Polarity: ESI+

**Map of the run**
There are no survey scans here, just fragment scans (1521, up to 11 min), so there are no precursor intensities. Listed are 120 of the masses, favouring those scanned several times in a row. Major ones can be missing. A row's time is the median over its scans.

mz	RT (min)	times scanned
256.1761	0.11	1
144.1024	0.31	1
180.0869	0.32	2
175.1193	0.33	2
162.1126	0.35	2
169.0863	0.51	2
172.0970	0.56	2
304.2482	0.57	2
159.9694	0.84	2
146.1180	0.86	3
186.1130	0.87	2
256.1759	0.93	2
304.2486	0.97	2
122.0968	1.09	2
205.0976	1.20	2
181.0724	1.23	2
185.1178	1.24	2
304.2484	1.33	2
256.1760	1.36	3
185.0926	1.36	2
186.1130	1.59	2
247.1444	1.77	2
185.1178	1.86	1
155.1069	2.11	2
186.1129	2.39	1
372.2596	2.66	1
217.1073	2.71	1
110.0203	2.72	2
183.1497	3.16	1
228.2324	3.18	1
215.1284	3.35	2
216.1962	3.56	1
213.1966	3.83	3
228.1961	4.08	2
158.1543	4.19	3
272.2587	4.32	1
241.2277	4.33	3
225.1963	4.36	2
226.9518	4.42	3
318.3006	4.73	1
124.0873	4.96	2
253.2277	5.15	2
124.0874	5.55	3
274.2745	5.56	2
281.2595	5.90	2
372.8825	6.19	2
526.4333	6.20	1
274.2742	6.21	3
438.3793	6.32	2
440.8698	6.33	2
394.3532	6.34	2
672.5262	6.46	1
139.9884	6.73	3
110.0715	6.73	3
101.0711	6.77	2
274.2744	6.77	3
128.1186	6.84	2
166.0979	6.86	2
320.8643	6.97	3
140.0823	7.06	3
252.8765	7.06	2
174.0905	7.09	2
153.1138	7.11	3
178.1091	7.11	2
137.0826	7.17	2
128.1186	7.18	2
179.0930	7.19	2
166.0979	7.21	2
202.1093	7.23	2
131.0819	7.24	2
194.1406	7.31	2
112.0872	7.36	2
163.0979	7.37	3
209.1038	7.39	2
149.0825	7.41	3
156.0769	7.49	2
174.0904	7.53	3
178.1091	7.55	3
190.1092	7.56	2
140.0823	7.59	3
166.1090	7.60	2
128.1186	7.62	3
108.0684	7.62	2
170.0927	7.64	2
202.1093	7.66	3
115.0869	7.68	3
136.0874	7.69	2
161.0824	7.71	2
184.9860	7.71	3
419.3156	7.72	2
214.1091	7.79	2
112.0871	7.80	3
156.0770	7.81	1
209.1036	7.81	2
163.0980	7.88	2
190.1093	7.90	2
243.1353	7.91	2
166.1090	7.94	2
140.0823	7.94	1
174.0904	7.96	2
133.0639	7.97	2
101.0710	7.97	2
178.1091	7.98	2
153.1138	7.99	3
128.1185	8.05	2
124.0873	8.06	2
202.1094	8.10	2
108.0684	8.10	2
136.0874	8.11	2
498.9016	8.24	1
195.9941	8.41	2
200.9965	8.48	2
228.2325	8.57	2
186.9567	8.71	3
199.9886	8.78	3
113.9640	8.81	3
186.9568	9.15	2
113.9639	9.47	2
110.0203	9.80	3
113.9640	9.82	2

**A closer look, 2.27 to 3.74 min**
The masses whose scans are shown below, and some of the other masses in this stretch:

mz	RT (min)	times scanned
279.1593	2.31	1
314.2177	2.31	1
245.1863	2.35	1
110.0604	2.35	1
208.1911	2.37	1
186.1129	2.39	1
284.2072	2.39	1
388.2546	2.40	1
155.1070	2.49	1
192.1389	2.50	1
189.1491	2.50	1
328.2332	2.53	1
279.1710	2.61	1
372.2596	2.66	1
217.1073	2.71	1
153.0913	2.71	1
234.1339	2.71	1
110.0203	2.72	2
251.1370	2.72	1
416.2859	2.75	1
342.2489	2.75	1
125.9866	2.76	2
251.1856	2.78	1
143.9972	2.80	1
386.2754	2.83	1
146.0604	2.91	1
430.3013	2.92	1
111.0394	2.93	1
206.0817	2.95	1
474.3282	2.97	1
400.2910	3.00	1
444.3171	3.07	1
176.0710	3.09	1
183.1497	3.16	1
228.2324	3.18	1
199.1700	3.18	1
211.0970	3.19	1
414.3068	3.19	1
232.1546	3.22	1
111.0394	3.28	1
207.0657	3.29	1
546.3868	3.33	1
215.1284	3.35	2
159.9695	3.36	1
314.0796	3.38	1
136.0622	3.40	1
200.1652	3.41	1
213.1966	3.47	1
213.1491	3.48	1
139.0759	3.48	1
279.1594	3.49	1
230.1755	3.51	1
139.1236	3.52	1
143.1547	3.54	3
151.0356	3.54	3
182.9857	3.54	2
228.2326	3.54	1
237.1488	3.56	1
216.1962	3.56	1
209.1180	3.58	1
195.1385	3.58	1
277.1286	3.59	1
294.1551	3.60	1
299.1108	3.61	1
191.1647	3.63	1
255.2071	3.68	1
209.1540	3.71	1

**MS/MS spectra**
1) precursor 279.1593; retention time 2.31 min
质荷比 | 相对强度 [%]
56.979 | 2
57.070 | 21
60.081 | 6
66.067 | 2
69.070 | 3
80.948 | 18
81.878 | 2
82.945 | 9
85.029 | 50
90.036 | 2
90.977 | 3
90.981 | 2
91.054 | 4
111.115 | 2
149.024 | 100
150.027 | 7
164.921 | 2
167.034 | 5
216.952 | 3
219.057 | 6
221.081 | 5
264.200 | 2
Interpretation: C16H23O4+; most likely C16H22O4 as [M+H]+. No structure assigned.
Annotated peaks: 57.070 C4H9+; 85.029 C4H5O2+; 91.054 C7H7+; 149.024 C8H5O3+; 167.034 C8H7O4+; 221.081 C12H13O4+ loss of C4H10
Candidates for C16H22O4 [M+H]+, with the chance of each: Diisobutyl phthalate, CC(C)COC(=O)c1ccccc1C(=O)OCC(C)C 0.15; Octyl hydrogen phthalate, CCCCCCCCOC(=O)c1ccccc1C(=O)O 0.04; Dibutyl phthalate, CCCCOC(=O)c1ccccc1C(=O)OCCCC 0.04; other 0.77

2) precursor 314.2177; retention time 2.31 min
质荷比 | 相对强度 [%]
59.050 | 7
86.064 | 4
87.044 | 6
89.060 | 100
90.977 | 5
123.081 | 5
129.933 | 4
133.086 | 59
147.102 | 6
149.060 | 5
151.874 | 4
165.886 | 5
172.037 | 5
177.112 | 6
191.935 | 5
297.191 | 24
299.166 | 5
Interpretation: C13H32NO7+; most likely C13H28O7 as [M+NH4]+. No structure assigned. Likely class: Organooxygen compounds.
Annotated peaks: 59.050 C3H7O+; 87.044 C4H7O2+; 89.060 C4H9O2+; 123.081 C8H11O+; 133.086 C6H13O3+; 147.102 C7H15O3+; 149.060 C9H9O2+; 297.191 C13H29O7+ loss of NH3

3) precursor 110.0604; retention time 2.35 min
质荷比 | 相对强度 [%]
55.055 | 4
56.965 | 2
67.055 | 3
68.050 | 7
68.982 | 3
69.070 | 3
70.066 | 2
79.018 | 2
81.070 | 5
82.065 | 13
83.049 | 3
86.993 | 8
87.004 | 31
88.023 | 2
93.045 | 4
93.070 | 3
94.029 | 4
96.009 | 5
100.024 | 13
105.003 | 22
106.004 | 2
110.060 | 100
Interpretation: Composition C6H8NO+; not identified further. Possibly formed in the source.

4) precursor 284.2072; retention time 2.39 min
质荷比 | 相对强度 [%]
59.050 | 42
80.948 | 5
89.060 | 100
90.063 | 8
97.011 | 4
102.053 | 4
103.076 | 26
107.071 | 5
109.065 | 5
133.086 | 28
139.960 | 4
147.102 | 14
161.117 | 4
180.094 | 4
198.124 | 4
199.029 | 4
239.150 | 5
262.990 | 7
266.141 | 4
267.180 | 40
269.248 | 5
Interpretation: C12H30NO6+; most likely C12H26O6 as [M+NH4]+. No structure assigned. Likely class: Organooxygen compounds.
Annotated peaks: 59.050 C3H7O+; 89.060 C4H9O2+; 103.076 C5H11O2+; 107.071 C4H11O3+; 109.065 C7H9O+; 133.086 C6H13O3+; 147.102 C7H15O3+; 239.150 C10H23O6+ loss of C2H7N; 267.180 C12H27O6+ loss of NH3
Candidates for C12H26O6 [M+NH4]+, with the chance of each: CC(CO)OCC(C)OCCOCCOCCO (in silico) 0.05; CC(O)COC(C)COCCOCCOCCO (in silico) 0.05; COCCOCCOCCOCCOC(C)CO 0.03; other 0.87

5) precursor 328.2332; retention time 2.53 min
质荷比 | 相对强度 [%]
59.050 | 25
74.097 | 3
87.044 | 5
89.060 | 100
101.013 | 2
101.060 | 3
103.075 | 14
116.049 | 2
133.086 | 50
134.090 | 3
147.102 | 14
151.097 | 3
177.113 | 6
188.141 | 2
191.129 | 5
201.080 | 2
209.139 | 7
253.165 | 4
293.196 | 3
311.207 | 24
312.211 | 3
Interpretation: C14H34NO7+; most likely C14H30O7 as [M+NH4]+. No structure assigned. Likely class: Organooxygen compounds.
Annotated peaks: 59.050 C3H7O+; 87.044 C4H7O2+; 89.060 C4H9O2+; 103.075 C5H11O2+; 133.086 C6H13O3+; 147.102 C7H15O3+; 177.113 C8H17O4+; 209.139 C9H21O5+; 311.207 C14H31O7+ loss of NH3
Candidates for C14H30O7 [M+NH4]+, with the chance of each: OCCCOCCOCCOCCOCCOCCCO 0.10; OCCCOCCCOCCOCCOCCOCCO (in silico) 0.05; CC(O)COC(C)COCCOCCOCCOCCO (in silico) 0.04; other 0.81

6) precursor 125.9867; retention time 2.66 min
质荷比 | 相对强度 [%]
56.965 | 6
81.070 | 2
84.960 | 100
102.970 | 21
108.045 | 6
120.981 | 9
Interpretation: Reads as calcium adduct ion (CaC3H4NO2+).

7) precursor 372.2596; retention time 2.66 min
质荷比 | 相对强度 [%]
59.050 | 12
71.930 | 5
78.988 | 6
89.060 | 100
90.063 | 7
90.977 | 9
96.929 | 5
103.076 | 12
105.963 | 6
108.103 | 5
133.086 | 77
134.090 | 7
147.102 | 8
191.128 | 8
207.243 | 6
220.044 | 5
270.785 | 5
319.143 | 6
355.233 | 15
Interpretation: C16H38NO8+; most likely C16H34O8 as [M+NH4]+. No structure assigned. Likely class: Organooxygen compounds.
Annotated peaks: 59.050 C3H7O+; 89.060 C4H9O2+; 103.076 C5H11O2+; 133.086 C6H13O3+; 147.102 C7H15O3+; 191.128 C9H19O4+; 355.233 C16H35O8+ loss of NH3
Candidates for C16H34O8 [M+NH4]+, with the chance of each: COCCOCCOCCOCCOCCOCCOCCOC 0.08; CC(O)COC(C)COCCOCCOCCOCCOCCO (in silico) 0.06; OCCCOCCOCCOCCOCCOCCOCCCO 0.04; other 0.82

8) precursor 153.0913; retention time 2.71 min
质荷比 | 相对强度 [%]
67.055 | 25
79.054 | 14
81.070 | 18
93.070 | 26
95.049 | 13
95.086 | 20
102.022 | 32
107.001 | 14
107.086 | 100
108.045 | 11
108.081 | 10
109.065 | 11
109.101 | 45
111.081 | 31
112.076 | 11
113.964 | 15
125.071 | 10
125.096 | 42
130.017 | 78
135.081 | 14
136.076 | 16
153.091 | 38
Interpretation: Composition C9H13O2+; not identified further.
Annotated peaks: 67.055 C5H7+ loss of C4H6O2; 79.054 C6H7+ loss of C3H6O2; 81.070 C6H9+ loss of C3H4O2; 93.070 C7H9+ loss of C2H4O2; 95.049 C6H7O+ loss of C3H6O; 95.086 C7H11+ loss of C2H2O2; 107.086 C8H11+ loss of CH2O2; 109.065 C7H9O+ loss of C2H4O; 109.101 C8H13+ loss of CO2; 111.081 C7H11O+ loss of C2H2O; 125.096 C8H13O+ loss of CO; 135.081 C9H11O+ loss of H2O; 153.091 precursor

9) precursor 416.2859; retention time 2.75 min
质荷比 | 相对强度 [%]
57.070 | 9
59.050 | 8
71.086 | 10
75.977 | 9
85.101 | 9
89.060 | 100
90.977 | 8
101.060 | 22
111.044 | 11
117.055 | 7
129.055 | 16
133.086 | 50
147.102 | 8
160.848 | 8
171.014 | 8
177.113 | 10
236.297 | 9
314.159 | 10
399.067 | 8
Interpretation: Best ion formula, uncertain: C18H42NO9+.
Annotated peaks: 57.070 C4H9+; 59.050 C3H7O+; 71.086 C5H11+; 85.101 C6H13+; 89.060 C4H9O2+; 101.060 C5H9O2+; 111.044 C6H7O2+; 117.055 C5H9O3+; 129.055 C6H9O3+; 133.086 C6H13O3+; 147.102 C7H15O3+; 177.113 C8H17O4+
Candidates for C18H38O9 [M+NH4]+, with the chance of each: OCCOCCOCCOCCCCOCCOCCOCCOCCO 0.14; OCCOCCOCCOCCCOCCCOCCOCCOCCO 0.04; other 0.82

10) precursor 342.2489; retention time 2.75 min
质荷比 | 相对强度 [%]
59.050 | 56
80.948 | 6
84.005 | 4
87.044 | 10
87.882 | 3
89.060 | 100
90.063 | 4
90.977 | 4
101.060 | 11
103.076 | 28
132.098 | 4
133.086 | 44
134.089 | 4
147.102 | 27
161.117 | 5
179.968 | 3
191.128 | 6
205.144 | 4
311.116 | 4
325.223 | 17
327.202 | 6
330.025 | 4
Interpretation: C15H36NO7+; most likely C15H32O7 as [M+NH4]+. No structure assigned. Likely class: Organooxygen compounds.
Annotated peaks: 59.050 C3H7O+; 87.044 C4H7O2+; 89.060 C4H9O2+; 101.060 C5H9O2+; 103.076 C5H11O2+; 133.086 C6H13O3+; 147.102 C7H15O3+; 161.117 C8H17O3+; 325.223 C15H33O7+ loss of NH3
Candidates for C15H32O7 [M+NH4]+, with the chance of each: CCOCCOCCOCCOCCOCCOCCOC 0.11; COCCOCCCOCCOCCOCCOCCOC (in silico) 0.08; OCCCOCCCOCCCOCCOCCOCCO (in silico) 0.03; other 0.78

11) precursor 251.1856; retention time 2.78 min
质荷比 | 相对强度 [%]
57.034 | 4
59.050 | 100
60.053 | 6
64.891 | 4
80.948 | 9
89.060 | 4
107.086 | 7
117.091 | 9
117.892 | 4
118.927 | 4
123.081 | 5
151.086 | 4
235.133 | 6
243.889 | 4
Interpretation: C12H27O5+; most likely C12H26O5 as [M+H]+. No structure assigned. Likely class: Organooxygen compounds.
Annotated peaks: 59.050 C3H7O+; 89.060 C4H9O2+; 107.086 C8H11+; 117.091 C6H13O2+; 123.081 C8H11O+
Candidates for C12H26O5 [M+H]+, with the chance of each: Tetrapropylene glycol, CC(O)COC(C)COC(C)COC(C)CO 0.52; CC(O)COC(C)COCC(C)OCC(C)O 0.05; 1-[2-[2-(2-hydroxypropoxy)propoxy]propoxy]propan-2-ol, CC(O)COCC(C)OCC(C)OCC(C)O 0.05; CC(O)COCC(C)OC(C)COCC(C)O 0.05; other 0.33

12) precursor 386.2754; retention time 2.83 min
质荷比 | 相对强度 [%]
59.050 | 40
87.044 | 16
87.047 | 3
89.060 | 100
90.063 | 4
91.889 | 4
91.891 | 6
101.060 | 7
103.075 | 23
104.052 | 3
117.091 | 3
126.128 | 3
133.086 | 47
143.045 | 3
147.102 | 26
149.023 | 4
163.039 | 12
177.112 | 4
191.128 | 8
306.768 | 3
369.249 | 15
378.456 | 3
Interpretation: C17H40NO8+; most likely C17H36O8 as [M+NH4]+. No structure assigned. Likely class: Organooxygen compounds.
Annotated peaks: 59.050 C3H7O+; 87.044 C4H7O2+; 89.060 C4H9O2+; 101.060 C5H9O2+; 103.075 C5H11O2+; 133.086 C6H13O3+; 147.102 C7H15O3+; 191.128 C9H19O4+; 369.249 C17H37O8+ loss of NH3

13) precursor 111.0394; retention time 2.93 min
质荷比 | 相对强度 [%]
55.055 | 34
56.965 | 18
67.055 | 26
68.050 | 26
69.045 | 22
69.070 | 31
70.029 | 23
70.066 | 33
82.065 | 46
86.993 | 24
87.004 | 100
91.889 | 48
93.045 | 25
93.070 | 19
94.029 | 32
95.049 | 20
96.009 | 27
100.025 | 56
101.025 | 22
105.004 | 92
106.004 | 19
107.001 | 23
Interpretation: Not annotated.

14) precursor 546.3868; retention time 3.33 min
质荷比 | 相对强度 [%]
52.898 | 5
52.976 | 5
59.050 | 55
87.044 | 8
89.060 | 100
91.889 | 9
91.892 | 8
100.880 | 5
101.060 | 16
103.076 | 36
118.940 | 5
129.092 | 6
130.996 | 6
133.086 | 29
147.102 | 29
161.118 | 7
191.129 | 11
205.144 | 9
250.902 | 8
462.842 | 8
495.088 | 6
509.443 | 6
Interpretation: Best ion formula, uncertain: C25H56NO11+.
Annotated peaks: 59.050 C3H7O+; 87.044 C4H7O2+; 89.060 C4H9O2+; 101.060 C5H9O2+; 103.076 C5H11O2+; 129.092 C7H13O2+; 133.086 C6H13O3+; 147.102 C7H15O3+; 161.118 C8H17O3+; 191.129 C9H19O4+; 205.144 C10H21O4+
Candidates for C25H52O11 [M+NH4]+, with the chance of each: CCCCOCCOCCOCCOCCOCCOCCOCCOCCOCCOCCOC 0.24; other 0.76

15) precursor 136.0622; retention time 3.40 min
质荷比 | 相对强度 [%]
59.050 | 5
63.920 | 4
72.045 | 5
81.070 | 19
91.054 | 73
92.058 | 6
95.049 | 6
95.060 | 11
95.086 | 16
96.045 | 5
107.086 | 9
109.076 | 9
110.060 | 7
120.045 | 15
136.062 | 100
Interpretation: Best ion formula, uncertain: C5H6N5+. This spectrum alone may not be enough to confirm it.

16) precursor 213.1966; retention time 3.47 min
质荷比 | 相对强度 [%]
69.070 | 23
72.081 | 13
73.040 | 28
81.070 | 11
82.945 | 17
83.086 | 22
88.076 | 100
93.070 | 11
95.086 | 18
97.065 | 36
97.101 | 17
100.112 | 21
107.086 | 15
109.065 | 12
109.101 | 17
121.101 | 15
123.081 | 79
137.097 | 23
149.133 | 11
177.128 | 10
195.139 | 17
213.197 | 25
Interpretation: Best ion formula, uncertain: C12H25N2O+.
Annotated peaks: 69.070 C5H9+; 72.081 C4H10N+; 73.040 C2H5N2O+; 81.070 C6H9+; 83.086 C6H11+; 88.076 C4H10NO+; 93.070 C7H9+; 95.086 C7H11+; 97.065 C6H9O+; 97.101 C7H13+; 100.112 C6H14N+; 107.086 C8H11+; 109.065 C7H9O+; 109.101 C8H13+; 121.101 C9H13+; 149.133 C11H17+; 213.197 precursor
Candidates for C12H24N2O [M+H]+, with the chance of each: CCCCCCCCC=CCNC(N)=O (in silico) 0.17; other 0.83

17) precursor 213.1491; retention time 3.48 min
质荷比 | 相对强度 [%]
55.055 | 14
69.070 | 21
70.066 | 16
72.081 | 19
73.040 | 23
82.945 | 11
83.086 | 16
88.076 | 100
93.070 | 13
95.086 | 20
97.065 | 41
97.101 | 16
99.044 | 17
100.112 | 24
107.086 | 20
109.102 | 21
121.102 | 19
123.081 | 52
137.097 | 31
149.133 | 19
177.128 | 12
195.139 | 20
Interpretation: Losses from the precursor: H2O to 195.139, 2 H2O to 177.128, CH2O2 + H2O to 149.133. Small ions: 149.133 C11H17+, 137.097 C9H13O+, 123.081 C8H11O+, 121.102 C9H13+, 109.102 C8H13+, 107.086 C8H11+, 99.044 C5H7O2+, 97.101 C7H13+, 97.065 C6H9O+, 95.086 C7H11+, 93.070 C7H9+, 83.086 C6H11+, 69.070 C5H9+, 55.055 C4H7+.

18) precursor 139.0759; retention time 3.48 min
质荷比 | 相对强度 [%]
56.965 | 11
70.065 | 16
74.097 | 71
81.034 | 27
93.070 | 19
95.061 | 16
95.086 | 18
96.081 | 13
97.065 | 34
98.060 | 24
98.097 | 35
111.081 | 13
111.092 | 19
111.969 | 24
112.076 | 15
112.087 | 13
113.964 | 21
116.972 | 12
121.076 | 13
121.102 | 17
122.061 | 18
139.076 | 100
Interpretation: Losses from the precursor: CO to 111.081, C2H2O to 97.065, CO2 to 95.086, CH2O2 to 93.070. Small ions: 111.081 C7H11O+, 98.060 C5H8NO+, 97.065 C6H9O+, 95.086 C7H11+, 95.061 C5H7N2+, 93.070 C7H9+, 81.034 C5H5O+, 74.097 C4H12N+, 70.065 C4H8N+.

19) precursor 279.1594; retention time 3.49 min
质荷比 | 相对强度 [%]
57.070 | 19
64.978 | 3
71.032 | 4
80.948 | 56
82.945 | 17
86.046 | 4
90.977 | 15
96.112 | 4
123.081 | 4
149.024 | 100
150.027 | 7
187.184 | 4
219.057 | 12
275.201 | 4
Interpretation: Best ion formula, uncertain: C16H23O4+. This spectrum alone may not be enough to confirm it.
Annotated peaks: 57.070 C4H9+; 149.024 C8H5O3+

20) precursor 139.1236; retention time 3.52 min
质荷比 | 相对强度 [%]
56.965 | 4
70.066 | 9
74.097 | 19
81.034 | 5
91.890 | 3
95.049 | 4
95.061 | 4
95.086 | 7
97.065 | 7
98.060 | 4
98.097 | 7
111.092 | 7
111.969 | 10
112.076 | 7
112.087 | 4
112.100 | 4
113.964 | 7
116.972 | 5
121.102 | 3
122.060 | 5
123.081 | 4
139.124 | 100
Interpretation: Best ion formula, uncertain: C8H15N2+. This scan alone may not settle the call.

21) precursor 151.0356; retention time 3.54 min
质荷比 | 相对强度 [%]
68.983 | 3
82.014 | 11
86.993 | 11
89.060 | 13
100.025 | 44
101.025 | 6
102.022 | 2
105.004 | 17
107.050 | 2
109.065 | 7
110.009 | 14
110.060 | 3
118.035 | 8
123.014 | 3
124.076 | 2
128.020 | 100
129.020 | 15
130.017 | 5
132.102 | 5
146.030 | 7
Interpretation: Reads as magnesium adduct ion (MgC5H7N2O2+).

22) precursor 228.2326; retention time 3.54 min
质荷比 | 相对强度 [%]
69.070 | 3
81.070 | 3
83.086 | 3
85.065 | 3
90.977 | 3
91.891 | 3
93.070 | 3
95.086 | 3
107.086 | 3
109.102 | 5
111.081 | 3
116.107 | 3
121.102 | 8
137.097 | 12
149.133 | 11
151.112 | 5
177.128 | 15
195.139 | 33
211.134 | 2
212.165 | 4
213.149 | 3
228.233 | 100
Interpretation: Best ion formula, uncertain: C14H30NO+. This scan alone may not settle the call.

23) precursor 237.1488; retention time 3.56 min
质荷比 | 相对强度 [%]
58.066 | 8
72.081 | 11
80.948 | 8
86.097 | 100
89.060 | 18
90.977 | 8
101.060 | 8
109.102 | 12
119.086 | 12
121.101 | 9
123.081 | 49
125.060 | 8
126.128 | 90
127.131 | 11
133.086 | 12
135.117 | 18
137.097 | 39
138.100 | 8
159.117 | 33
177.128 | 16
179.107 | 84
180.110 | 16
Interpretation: Losses from the precursor: C2H4O2 to 177.128. Small ions: 159.117 C12H15+, 137.097 C9H13O+, 135.117 C10H15+, 133.086 C6H13O3+, 126.128 C8H16N+, 125.060 C7H9O2+, 123.081 C8H11O+, 121.101 C9H13+, 119.086 C9H11+, 109.102 C8H13+, 101.060 C5H9O2+, 89.060 C4H9O2+, 86.097 C5H12N+, 72.081 C4H10N+, 58.066 C3H8N+.

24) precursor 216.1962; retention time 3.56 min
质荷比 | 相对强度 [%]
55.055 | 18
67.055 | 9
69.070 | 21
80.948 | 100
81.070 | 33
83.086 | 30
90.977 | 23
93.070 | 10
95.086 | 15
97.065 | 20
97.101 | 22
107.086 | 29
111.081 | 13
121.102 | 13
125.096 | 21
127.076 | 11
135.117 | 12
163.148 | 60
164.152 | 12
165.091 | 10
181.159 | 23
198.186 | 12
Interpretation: Composition C12H26NO2+; not identified further.
Annotated peaks: 55.055 C4H7+; 67.055 C5H7+; 69.070 C5H9+; 81.070 C6H9+; 83.086 C6H11+; 93.070 C7H9+; 95.086 C7H11+; 97.065 C6H9O+; 97.101 C7H13+; 107.086 C8H11+; 111.081 C7H11O+; 121.102 C9H13+; 135.117 C10H15+; 163.148 C12H19+ loss of 2 H2O + NH3; 181.159 C12H21O+ loss of H2O + NH3; 198.186 C12H24NO+ loss of H2O

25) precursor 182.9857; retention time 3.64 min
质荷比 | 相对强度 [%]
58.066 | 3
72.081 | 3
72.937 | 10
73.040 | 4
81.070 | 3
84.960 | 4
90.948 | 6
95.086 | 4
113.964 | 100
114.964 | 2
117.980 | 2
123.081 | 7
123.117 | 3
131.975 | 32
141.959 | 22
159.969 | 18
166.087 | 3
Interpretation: Reads as inorganic or metal-containing ion.

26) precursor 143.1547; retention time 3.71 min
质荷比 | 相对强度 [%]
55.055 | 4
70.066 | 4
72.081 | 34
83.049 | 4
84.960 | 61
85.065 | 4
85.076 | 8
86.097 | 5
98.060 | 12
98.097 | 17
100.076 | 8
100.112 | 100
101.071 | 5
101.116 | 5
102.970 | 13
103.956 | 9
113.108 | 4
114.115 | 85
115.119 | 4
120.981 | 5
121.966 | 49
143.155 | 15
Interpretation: C8H19N2+; most likely C8H18N2 as [M+H]+. No structure assigned.
Annotated peaks: 72.081 C4H10N+ loss of C4H9N; 85.076 C4H9N2+ loss of C4H10; 86.097 C5H12N+ loss of C3H7N; 98.097 C6H12N+ loss of C2H7N; 100.112 C6H14N+ loss of C2H5N; 113.108 C6H13N2+ loss of C2H6; 143.155 precursor

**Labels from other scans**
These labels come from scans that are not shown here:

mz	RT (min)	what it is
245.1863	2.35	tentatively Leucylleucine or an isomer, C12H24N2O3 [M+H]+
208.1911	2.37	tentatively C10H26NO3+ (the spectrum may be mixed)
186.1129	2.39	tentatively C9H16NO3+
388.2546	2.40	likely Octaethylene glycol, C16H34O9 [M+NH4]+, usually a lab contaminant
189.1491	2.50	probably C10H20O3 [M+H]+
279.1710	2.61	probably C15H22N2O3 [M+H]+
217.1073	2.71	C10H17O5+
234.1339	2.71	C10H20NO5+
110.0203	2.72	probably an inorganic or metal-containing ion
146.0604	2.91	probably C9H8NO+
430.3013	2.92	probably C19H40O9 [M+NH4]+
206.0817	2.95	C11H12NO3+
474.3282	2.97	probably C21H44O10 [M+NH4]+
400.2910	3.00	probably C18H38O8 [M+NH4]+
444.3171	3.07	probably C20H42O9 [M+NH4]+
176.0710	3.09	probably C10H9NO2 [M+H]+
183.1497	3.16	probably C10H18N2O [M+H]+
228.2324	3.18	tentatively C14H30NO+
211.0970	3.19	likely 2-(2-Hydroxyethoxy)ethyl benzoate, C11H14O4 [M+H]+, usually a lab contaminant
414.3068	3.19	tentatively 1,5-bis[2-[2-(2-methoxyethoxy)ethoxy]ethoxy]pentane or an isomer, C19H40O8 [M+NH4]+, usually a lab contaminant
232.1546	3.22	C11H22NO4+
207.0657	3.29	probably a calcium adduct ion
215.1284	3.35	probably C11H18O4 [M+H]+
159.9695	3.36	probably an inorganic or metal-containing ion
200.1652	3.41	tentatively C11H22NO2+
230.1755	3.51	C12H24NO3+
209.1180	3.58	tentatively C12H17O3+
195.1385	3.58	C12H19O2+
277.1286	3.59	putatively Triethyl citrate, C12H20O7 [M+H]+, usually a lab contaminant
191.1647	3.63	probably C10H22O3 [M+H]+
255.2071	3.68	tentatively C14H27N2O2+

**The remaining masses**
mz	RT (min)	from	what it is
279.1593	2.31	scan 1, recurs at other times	probably C16H22O4 [M+H]+ (perhaps background, or a peak's tail)
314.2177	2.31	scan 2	probably C13H28O7 [M+NH4]+
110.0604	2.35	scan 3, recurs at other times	probably C6H8NO+ (perhaps background, or a peak's tail)
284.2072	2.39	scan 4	probably C12H26O6 [M+NH4]+
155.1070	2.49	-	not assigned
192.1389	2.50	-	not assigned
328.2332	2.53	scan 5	probably C14H30O7 [M+NH4]+
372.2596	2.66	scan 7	probably C16H34O8 [M+NH4]+
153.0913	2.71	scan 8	C9H13O2+
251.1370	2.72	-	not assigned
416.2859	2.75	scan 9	tentatively C18H42NO9+
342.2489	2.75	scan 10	probably C15H32O7 [M+NH4]+
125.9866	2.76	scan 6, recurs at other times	probably a calcium adduct ion (perhaps background, or a peak's tail)
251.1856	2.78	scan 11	probably C12H26O5 [M+H]+
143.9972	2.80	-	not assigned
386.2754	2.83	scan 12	probably C17H36O8 [M+NH4]+
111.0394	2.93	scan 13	not assigned
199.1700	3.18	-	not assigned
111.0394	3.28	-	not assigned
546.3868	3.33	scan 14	tentatively C25H56NO11+
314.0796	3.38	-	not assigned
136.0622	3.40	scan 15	tentatively C5H6N5+
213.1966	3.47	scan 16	tentatively C12H25N2O+
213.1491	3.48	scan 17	not assigned
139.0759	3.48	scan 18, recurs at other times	not assigned (perhaps background, or a peak's tail)
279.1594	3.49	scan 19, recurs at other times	tentatively C16H23O4+ (perhaps background, or a peak's tail)
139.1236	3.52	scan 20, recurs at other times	tentatively C8H15N2+ (perhaps background, or a peak's tail)
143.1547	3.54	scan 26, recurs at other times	probably C8H18N2 [M+H]+ (perhaps background, or a peak's tail)
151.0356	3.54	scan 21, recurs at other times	probably a magnesium adduct ion (perhaps background, or a peak's tail)
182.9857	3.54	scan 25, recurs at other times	probably an inorganic or metal-containing ion (perhaps background, or a peak's tail)
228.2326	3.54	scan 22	tentatively C14H30NO+
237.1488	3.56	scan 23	not assigned
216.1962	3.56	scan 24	C12H26NO2+
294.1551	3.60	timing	probably [M+NH4]+ of the molecule that gives 277.1286 (putatively Triethyl citrate), usually a lab contaminant
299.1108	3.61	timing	probably [M+Na]+ of the molecule that gives 277.1286 (putatively Triethyl citrate), usually a lab contaminant
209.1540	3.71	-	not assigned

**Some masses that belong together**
- At 3.59 min, 3 masses probably come from one molecule, putatively Triethyl citrate (C12H20O7), usually a lab contaminant: 277.1286 [M+H]+, 299.1108 [M+Na]+ and 294.1551 [M+NH4]+.